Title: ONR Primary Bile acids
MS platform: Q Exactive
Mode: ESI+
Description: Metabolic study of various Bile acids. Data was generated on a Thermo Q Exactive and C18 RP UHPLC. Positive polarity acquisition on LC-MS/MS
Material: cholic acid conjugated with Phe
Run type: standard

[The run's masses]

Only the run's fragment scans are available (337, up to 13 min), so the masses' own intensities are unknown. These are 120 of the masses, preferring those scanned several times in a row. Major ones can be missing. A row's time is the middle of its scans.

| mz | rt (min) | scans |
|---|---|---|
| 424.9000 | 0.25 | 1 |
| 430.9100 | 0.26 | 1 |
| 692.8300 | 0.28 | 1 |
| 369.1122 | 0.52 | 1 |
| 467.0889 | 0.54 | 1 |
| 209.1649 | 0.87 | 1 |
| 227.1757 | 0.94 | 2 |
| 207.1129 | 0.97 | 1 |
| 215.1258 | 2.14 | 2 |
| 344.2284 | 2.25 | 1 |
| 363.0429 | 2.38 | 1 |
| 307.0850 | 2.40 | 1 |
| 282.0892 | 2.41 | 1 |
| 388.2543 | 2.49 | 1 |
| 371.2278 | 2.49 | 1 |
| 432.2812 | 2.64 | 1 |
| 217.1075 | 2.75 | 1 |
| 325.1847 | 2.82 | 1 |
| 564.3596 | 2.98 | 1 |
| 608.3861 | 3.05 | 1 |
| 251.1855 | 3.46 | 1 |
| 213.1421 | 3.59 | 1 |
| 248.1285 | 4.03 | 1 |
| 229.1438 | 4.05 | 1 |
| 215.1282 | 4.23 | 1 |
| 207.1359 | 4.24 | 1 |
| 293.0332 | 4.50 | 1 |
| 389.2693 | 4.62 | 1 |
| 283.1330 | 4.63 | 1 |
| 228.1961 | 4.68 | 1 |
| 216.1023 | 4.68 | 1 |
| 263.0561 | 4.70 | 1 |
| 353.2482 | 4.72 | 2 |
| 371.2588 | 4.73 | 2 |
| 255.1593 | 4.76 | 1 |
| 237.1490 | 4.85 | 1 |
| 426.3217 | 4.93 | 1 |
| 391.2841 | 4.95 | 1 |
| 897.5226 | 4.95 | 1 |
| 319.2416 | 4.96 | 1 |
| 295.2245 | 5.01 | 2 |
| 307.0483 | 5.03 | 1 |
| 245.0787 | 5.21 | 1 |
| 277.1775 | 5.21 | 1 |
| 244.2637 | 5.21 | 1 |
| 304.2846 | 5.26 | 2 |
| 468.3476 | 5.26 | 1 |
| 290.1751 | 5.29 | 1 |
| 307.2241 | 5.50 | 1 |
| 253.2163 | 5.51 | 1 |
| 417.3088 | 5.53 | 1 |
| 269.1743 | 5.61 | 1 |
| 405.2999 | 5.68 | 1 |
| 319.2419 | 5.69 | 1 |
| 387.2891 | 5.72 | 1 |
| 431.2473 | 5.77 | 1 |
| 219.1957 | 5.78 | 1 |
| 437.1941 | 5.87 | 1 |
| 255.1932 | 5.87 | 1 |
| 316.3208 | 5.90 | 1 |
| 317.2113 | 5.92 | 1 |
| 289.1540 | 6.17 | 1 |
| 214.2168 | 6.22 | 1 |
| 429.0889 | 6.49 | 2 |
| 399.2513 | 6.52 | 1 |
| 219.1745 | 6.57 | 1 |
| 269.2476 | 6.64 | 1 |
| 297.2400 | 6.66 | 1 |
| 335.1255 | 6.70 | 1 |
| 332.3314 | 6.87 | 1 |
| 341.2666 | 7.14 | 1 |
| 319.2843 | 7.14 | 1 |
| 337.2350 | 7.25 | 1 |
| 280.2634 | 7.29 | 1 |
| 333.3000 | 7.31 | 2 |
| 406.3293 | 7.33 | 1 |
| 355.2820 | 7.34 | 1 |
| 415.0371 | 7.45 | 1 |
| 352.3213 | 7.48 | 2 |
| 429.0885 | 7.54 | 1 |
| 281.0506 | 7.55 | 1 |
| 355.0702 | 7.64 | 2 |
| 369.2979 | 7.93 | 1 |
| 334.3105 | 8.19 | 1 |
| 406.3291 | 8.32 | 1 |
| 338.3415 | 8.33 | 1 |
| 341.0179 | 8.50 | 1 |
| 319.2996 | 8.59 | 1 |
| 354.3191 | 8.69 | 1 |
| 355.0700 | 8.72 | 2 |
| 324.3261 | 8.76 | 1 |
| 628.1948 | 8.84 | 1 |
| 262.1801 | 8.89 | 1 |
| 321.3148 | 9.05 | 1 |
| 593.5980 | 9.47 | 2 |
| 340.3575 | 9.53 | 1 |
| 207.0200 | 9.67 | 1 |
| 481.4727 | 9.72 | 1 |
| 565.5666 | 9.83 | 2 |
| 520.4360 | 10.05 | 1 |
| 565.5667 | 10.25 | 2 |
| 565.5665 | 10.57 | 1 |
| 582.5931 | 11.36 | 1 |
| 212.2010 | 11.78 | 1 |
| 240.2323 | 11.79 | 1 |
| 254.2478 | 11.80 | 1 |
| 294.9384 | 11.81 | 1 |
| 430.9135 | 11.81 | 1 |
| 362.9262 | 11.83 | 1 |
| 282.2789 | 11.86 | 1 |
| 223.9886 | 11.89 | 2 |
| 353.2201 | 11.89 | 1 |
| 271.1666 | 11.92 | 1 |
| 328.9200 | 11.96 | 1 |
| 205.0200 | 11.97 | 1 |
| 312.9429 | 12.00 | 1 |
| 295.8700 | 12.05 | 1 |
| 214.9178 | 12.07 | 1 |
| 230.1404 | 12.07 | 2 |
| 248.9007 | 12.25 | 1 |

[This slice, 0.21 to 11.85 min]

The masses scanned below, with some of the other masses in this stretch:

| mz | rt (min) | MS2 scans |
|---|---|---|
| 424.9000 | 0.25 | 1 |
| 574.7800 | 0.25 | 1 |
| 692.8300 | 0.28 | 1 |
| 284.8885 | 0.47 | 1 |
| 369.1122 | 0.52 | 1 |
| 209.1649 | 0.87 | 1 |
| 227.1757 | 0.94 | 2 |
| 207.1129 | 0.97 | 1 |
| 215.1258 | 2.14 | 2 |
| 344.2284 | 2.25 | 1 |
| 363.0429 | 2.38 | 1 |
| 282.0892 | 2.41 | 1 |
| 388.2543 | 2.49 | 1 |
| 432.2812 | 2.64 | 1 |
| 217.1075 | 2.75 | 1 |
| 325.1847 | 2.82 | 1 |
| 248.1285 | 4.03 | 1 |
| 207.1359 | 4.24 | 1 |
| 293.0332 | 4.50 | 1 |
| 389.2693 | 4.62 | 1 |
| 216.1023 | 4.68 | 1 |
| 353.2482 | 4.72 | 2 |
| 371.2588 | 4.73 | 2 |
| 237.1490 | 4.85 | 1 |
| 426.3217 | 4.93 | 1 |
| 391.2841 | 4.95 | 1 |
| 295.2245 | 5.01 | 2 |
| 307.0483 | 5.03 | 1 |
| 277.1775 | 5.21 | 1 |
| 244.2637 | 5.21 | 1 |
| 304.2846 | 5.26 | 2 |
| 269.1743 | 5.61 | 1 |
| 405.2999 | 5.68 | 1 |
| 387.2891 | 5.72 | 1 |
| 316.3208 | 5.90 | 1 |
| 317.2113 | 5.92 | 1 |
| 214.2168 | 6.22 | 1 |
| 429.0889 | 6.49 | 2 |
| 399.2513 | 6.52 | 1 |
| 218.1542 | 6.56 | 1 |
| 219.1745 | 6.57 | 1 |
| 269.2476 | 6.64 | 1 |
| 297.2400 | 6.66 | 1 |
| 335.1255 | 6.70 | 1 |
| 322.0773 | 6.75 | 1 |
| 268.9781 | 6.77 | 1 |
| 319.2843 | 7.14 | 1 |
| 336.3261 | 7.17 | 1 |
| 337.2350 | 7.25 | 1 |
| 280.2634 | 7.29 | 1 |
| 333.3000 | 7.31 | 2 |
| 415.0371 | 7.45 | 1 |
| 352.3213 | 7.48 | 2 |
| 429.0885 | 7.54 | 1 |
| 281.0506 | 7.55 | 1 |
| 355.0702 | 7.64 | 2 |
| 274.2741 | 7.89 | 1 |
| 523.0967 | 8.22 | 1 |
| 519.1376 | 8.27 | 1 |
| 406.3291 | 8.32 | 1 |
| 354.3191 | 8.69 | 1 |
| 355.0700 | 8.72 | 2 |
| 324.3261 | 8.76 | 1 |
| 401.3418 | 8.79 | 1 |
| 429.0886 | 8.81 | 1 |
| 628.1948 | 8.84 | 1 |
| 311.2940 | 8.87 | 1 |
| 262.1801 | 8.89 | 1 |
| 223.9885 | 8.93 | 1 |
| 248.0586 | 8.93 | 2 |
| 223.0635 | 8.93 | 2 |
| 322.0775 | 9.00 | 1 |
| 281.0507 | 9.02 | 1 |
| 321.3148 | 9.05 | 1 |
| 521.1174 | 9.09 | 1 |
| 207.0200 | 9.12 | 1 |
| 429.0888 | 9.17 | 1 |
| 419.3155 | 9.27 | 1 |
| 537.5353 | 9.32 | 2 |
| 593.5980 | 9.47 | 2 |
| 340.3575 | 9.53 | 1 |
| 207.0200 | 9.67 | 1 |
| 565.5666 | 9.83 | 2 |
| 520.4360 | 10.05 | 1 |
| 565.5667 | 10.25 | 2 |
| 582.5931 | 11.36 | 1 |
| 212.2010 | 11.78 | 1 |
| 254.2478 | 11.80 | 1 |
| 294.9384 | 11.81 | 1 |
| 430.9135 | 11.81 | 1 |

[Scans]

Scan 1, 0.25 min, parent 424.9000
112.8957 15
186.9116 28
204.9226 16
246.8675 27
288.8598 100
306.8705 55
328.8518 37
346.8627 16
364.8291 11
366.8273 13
Reads as inorganic or metal-containing ion. Estimated probability 0.65.

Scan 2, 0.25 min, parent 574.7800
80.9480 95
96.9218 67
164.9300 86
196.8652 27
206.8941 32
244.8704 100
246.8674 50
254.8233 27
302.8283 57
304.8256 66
Reads as inorganic or metal-containing ion. Estimated probability 0.80.

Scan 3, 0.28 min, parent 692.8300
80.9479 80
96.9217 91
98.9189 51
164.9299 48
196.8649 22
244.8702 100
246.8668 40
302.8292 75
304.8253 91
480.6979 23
Reads as inorganic or metal-containing ion. Estimated probability 0.80.

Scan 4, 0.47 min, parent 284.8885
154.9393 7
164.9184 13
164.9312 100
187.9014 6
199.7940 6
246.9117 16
Reads as inorganic or metal-containing ion. Estimated probability 0.65.

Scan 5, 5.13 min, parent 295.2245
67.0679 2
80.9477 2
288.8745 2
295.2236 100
The ion is C16H32NaO3+. This ion alone may not settle the call.

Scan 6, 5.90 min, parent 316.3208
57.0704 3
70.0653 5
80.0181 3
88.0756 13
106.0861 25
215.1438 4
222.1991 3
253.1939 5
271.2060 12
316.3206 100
Likely formula C19H41NO2 ([M+H]+, ion C19H42NO2+). Estimated probability 0.84.
Peak assignments: 57.0704: C4H9+ | 70.0653: C4H8N+ | 88.0756: C4H10NO+ | 106.0861: C4H12NO2+ | 316.3206: C19H42NO2+ precursor
Candidates, with the chance of each: 2-[2-hydroxyethyl(pentadecyl)amino]ethanol, CCCCCCCCCCCCCCCN(CCO)CCO as [M+H]+: 0.18 | FA 19:0, CCCCCCCCCCCCCCCCCCC(=O)O as [M+NH4]+: 0.16 | Methyl stearate, CCCCCCCCCCCCCCCCCC(=O)OC as [M+NH4]+: 0.11 | something else: 0.55

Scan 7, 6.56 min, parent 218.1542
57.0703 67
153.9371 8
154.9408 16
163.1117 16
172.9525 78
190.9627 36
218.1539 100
Tentative composition C14H20NO+. The call may need more than this one scan.

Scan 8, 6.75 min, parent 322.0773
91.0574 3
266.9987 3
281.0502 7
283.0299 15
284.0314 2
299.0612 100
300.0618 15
Reads as siloxane background ion. Estimated probability 0.95.

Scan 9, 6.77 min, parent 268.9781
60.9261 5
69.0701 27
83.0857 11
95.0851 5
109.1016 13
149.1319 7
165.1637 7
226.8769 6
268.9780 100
Unknown.

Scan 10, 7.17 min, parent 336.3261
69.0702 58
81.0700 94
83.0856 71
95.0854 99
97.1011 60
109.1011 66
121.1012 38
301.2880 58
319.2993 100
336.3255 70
Tentatively the lipid FA 22:2 amide (C22H41NO, [M+H]+). Estimated probability 0.92.
Peak assignments: 69.0702: C5H9+ | 81.0700: C6H9+ | 83.0856: C6H11+ | 95.0854: C7H11+ | 97.1011: C7H13+ | 109.1011: C8H13+ | 121.1012: C9H13+ | 301.2880: C22H37+ loss of H2O + NH3 | 319.2993: C22H39O+ loss of NH3 | 336.3255: C22H42NO+ precursor

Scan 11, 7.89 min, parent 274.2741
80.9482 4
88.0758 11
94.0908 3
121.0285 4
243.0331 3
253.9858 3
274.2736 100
The ion is C16H36NO2+.

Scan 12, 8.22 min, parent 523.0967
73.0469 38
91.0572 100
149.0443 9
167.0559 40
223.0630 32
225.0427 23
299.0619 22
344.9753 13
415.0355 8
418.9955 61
Reads as siloxane background ion. Estimated probability 0.95.

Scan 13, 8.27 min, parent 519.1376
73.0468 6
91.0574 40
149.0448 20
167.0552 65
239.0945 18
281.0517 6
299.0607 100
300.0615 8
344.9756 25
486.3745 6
Reads as siloxane background ion. Estimated probability 0.95.

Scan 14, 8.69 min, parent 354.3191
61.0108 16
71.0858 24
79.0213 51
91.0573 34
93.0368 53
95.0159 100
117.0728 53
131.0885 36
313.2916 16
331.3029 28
Fragments with one fitting formula: 71.0858 C5H11+.

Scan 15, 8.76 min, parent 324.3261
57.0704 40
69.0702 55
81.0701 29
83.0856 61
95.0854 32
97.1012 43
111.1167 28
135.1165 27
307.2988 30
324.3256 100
Likely the lipid FA 21:1 amide (C21H41NO, [M+H]+). Estimated probability 0.75.
Peak assignments: 57.0704: C4H9+ | 69.0702: C5H9+ | 81.0701: C6H9+ | 83.0856: C6H11+ | 95.0854: C7H11+ | 97.1012: C7H13+ | 111.1167: C8H15+ | 135.1165: C10H15+ | 307.2988: C21H39O+ loss of NH3 | 324.3256: C21H42NO+ precursor

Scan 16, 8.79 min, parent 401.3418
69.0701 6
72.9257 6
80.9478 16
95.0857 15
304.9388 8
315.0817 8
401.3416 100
Likely formula C27H44O2 ([M+H]+, ion C27H45O2+).

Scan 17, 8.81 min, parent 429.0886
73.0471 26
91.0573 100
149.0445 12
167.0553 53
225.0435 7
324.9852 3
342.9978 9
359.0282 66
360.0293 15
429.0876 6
Reads as siloxane background ion. Estimated probability 0.95.

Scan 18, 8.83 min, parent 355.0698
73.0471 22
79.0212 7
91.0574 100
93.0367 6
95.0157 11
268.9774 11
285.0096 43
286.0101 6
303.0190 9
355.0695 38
Reads as siloxane background ion. Estimated probability 0.95.

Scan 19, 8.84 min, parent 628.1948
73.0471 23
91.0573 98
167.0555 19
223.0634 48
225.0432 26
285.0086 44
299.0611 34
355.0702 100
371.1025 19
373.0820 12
Reads as siloxane background ion. Estimated probability 0.95.

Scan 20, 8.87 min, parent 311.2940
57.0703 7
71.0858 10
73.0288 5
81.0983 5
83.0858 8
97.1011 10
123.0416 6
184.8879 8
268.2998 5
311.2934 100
Likely formula C20H38O2 ([M+H]+, ion C20H39O2+). Estimated probability 0.70.
Peak assignments: 57.0703: C4H9+ | 71.0858: C5H11+ | 73.0288: C3H5O2+ | 83.0858: C6H11+ | 97.1011: C7H13+ | 311.2934: C20H39O2+ precursor
Candidates for C20H38O2 [M+H]+, with the chance of each: oleyl acetate, CCCCCCCCC=CCCCCCCCCOC(C)=O: 0.40 | Vaccenyl acetate, CCCCCCC=CCCCCCCCCCCOC(C)=O: 0.06 | something else: 0.54

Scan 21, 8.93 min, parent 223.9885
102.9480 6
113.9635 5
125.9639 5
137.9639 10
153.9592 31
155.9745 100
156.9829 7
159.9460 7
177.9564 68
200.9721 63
Reads as inorganic or metal-containing ion. Estimated probability 0.80.

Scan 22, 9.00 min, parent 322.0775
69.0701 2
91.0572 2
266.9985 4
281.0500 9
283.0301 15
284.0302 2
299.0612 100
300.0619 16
Reads as siloxane background ion. Estimated probability 0.95.

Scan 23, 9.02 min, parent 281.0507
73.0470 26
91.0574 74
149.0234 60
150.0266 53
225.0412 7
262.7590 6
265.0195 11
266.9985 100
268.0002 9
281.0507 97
Reads as siloxane background ion. A better scan would help confirm this. Estimated probability 0.93.

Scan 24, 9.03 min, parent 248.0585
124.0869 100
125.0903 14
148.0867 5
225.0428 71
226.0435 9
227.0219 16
Reads as siloxane background ion. Estimated probability 0.95.

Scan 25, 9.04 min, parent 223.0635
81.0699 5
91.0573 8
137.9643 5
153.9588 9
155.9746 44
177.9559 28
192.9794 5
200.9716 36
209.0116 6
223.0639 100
Fragments with one fitting formula: 81.0699 C6H9+.

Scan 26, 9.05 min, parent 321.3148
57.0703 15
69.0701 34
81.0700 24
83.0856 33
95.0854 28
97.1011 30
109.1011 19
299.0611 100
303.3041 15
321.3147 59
Reads as siloxane background ion. Estimated probability 0.95.

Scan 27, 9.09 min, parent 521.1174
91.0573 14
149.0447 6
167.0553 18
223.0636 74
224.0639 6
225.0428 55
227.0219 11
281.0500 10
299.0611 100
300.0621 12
Reads as siloxane background ion. Estimated probability 0.95.

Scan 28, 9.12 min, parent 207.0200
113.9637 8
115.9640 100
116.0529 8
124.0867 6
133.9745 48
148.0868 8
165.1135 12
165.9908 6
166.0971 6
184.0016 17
Unknown.

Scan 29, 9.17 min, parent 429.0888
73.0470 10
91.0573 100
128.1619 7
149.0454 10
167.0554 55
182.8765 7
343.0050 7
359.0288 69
Reads as siloxane background ion. Estimated probability 0.95.

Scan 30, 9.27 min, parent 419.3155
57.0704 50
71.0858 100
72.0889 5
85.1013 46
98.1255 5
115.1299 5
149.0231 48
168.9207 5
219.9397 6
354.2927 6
Candidate ion formulas, none certain: C26H43O4+ 0.86. If right, neutral C26H42O4, [M+H]+. If C26H43O4+: assigned ions: 149.0231 C8H5O3+, 85.1013 C6H13+, 71.0858 C5H11+, 57.0704 C4H9+. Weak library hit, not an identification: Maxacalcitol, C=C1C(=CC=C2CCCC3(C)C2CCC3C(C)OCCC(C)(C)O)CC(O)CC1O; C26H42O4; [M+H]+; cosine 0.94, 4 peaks.

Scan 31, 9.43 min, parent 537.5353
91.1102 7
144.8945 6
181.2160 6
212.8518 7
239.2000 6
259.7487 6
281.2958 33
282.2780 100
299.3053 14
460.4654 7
[M+H]+ of C34H68N2O2; probably N-[2-(hexadecanoylamino)ethyl]hexadecanamide, CCCCCCCCCCCCCCCC(=O)NCCNC(=O)CCCCCCCCCCCCCCC or a near isomer. Estimated probability 0.72. Likely class: Fatty Acyls.
Peak assignments: 239.2000: C15H27O2+ | 281.2958: C18H37N2+ | 282.2780: C18H36NO+ | 299.3053: C18H39N2O+

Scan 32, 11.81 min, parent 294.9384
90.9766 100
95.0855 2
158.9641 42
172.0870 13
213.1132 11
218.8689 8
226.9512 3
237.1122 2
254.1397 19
Reads as salt cluster ion. Estimated probability 0.80.

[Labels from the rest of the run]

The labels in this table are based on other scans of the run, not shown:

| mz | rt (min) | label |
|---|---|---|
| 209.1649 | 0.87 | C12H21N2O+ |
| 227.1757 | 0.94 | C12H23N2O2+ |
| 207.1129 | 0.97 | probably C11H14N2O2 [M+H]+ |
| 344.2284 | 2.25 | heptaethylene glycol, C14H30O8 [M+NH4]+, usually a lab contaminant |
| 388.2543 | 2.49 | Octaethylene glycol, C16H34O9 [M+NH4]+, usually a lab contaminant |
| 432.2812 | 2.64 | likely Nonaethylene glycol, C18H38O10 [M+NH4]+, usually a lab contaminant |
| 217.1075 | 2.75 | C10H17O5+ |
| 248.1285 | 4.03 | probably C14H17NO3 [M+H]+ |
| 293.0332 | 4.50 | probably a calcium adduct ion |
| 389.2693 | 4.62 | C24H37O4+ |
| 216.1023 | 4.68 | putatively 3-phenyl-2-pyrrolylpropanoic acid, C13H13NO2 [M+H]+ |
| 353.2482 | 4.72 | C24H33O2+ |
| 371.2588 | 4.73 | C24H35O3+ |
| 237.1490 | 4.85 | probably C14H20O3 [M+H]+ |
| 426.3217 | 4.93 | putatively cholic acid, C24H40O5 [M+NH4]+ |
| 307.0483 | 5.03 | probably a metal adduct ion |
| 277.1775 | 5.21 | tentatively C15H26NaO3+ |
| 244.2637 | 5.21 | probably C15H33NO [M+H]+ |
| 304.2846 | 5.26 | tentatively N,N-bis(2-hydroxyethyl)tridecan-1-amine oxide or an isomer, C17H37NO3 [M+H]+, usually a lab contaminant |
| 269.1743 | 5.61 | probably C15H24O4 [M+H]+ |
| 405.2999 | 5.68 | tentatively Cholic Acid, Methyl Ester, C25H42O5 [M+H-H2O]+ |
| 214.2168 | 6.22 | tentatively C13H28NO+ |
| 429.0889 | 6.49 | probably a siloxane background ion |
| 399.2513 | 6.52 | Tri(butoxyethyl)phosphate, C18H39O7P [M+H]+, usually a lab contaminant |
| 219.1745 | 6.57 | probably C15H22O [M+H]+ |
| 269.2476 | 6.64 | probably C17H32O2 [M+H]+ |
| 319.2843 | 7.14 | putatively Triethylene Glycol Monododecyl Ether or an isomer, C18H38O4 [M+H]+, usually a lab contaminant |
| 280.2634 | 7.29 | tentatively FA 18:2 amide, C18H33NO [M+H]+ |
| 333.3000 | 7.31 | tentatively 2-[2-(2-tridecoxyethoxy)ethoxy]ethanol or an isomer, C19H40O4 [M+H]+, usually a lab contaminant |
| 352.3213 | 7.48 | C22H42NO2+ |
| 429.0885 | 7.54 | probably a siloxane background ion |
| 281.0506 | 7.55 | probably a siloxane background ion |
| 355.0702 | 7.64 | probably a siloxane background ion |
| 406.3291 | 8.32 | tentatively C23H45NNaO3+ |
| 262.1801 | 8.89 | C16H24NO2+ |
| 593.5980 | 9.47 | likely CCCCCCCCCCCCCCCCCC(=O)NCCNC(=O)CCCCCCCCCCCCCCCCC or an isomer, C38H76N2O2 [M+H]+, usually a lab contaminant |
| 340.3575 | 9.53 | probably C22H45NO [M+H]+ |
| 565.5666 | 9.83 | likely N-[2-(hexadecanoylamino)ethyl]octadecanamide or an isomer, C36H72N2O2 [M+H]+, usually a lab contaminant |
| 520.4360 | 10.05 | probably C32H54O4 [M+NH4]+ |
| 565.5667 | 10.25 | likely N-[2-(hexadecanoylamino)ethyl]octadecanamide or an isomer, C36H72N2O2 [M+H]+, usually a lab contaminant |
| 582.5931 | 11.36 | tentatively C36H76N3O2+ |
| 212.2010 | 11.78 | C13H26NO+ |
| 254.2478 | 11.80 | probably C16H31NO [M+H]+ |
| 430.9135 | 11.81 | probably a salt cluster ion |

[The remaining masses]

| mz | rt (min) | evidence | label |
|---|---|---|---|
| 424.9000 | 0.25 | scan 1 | probably an inorganic or metal-containing ion |
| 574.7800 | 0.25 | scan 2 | probably an inorganic or metal-containing ion |
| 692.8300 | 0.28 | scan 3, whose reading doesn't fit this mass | unknown |
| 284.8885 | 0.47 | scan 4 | probably an inorganic or metal-containing ion |
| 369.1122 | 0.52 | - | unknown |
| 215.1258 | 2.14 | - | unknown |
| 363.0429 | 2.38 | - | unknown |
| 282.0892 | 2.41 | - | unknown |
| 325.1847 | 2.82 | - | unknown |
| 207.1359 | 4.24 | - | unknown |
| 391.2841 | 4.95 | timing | probably [M+H-H2O]+ of the molecule that gives 426.3217 (putatively cholic acid) |
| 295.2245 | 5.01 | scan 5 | probably C16H32NaO3+ |
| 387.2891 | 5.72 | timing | probably [M+H-2H2O]+ of the molecule that gives 405.2999 (tentatively Cholic Acid, Methyl Ester) |
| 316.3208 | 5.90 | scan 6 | probably C19H41NO2 [M+H]+ |
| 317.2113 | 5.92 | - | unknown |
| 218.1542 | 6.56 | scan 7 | tentatively C14H20NO+ |
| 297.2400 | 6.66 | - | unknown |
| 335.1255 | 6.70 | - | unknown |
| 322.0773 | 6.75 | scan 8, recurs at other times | probably a siloxane background ion (perhaps background, or a peak's tail) |
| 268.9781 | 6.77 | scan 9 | unknown |
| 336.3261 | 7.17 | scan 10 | tentatively FA 22:2 amide, C22H41NO [M+H]+, usually a lab contaminant |
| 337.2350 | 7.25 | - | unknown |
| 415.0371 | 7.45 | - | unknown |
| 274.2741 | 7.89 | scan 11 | probably C16H36NO2+ |
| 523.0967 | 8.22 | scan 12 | probably a siloxane background ion |
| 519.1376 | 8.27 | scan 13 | probably a siloxane background ion |
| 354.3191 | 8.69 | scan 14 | unknown |
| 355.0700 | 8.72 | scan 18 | probably a siloxane background ion |
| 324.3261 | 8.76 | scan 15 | likely FA 21:1 amide, C21H41NO [M+H]+ |
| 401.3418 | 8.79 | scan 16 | probably C27H44O2 [M+H]+ |
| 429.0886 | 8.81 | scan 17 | probably a siloxane background ion |
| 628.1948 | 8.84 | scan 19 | probably a siloxane background ion |
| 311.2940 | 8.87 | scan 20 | probably C20H38O2 [M+H]+ |
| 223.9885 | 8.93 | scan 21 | probably an inorganic or metal-containing ion |
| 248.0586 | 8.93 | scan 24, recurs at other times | probably a siloxane background ion (perhaps background, or a peak's tail) |
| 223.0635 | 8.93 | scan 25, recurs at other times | unknown (perhaps background, or a peak's tail) |
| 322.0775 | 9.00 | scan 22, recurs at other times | probably a siloxane background ion (perhaps background, or a peak's tail) |
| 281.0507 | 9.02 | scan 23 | probably a siloxane background ion |
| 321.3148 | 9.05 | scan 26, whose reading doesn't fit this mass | unknown |
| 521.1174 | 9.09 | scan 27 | probably a siloxane background ion |
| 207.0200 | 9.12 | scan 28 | unknown |
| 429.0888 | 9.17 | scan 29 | probably a siloxane background ion |
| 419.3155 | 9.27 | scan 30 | unknown |
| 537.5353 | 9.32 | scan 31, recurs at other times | likely N-[2-(hexadecanoylamino)ethyl]hexadecanamide or an isomer, C34H68N2O2 [M+H]+, usually a lab contaminant (perhaps background, or a peak's tail) |
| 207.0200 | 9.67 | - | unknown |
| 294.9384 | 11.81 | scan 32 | probably a salt cluster ion |

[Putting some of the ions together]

- At 4.93 min, 2 masses probably come from one molecule, putatively cholic acid (C24H40O5): 426.3217 [M+NH4]+ and 391.2841 [M+H-H2O]+.
- At 5.68 min, 2 masses probably come from one molecule, tentatively Cholic Acid, Methyl Ester (C25H42O5): 405.2999 [M+H-H2O]+ and 387.2891 [M+H-2H2O]+.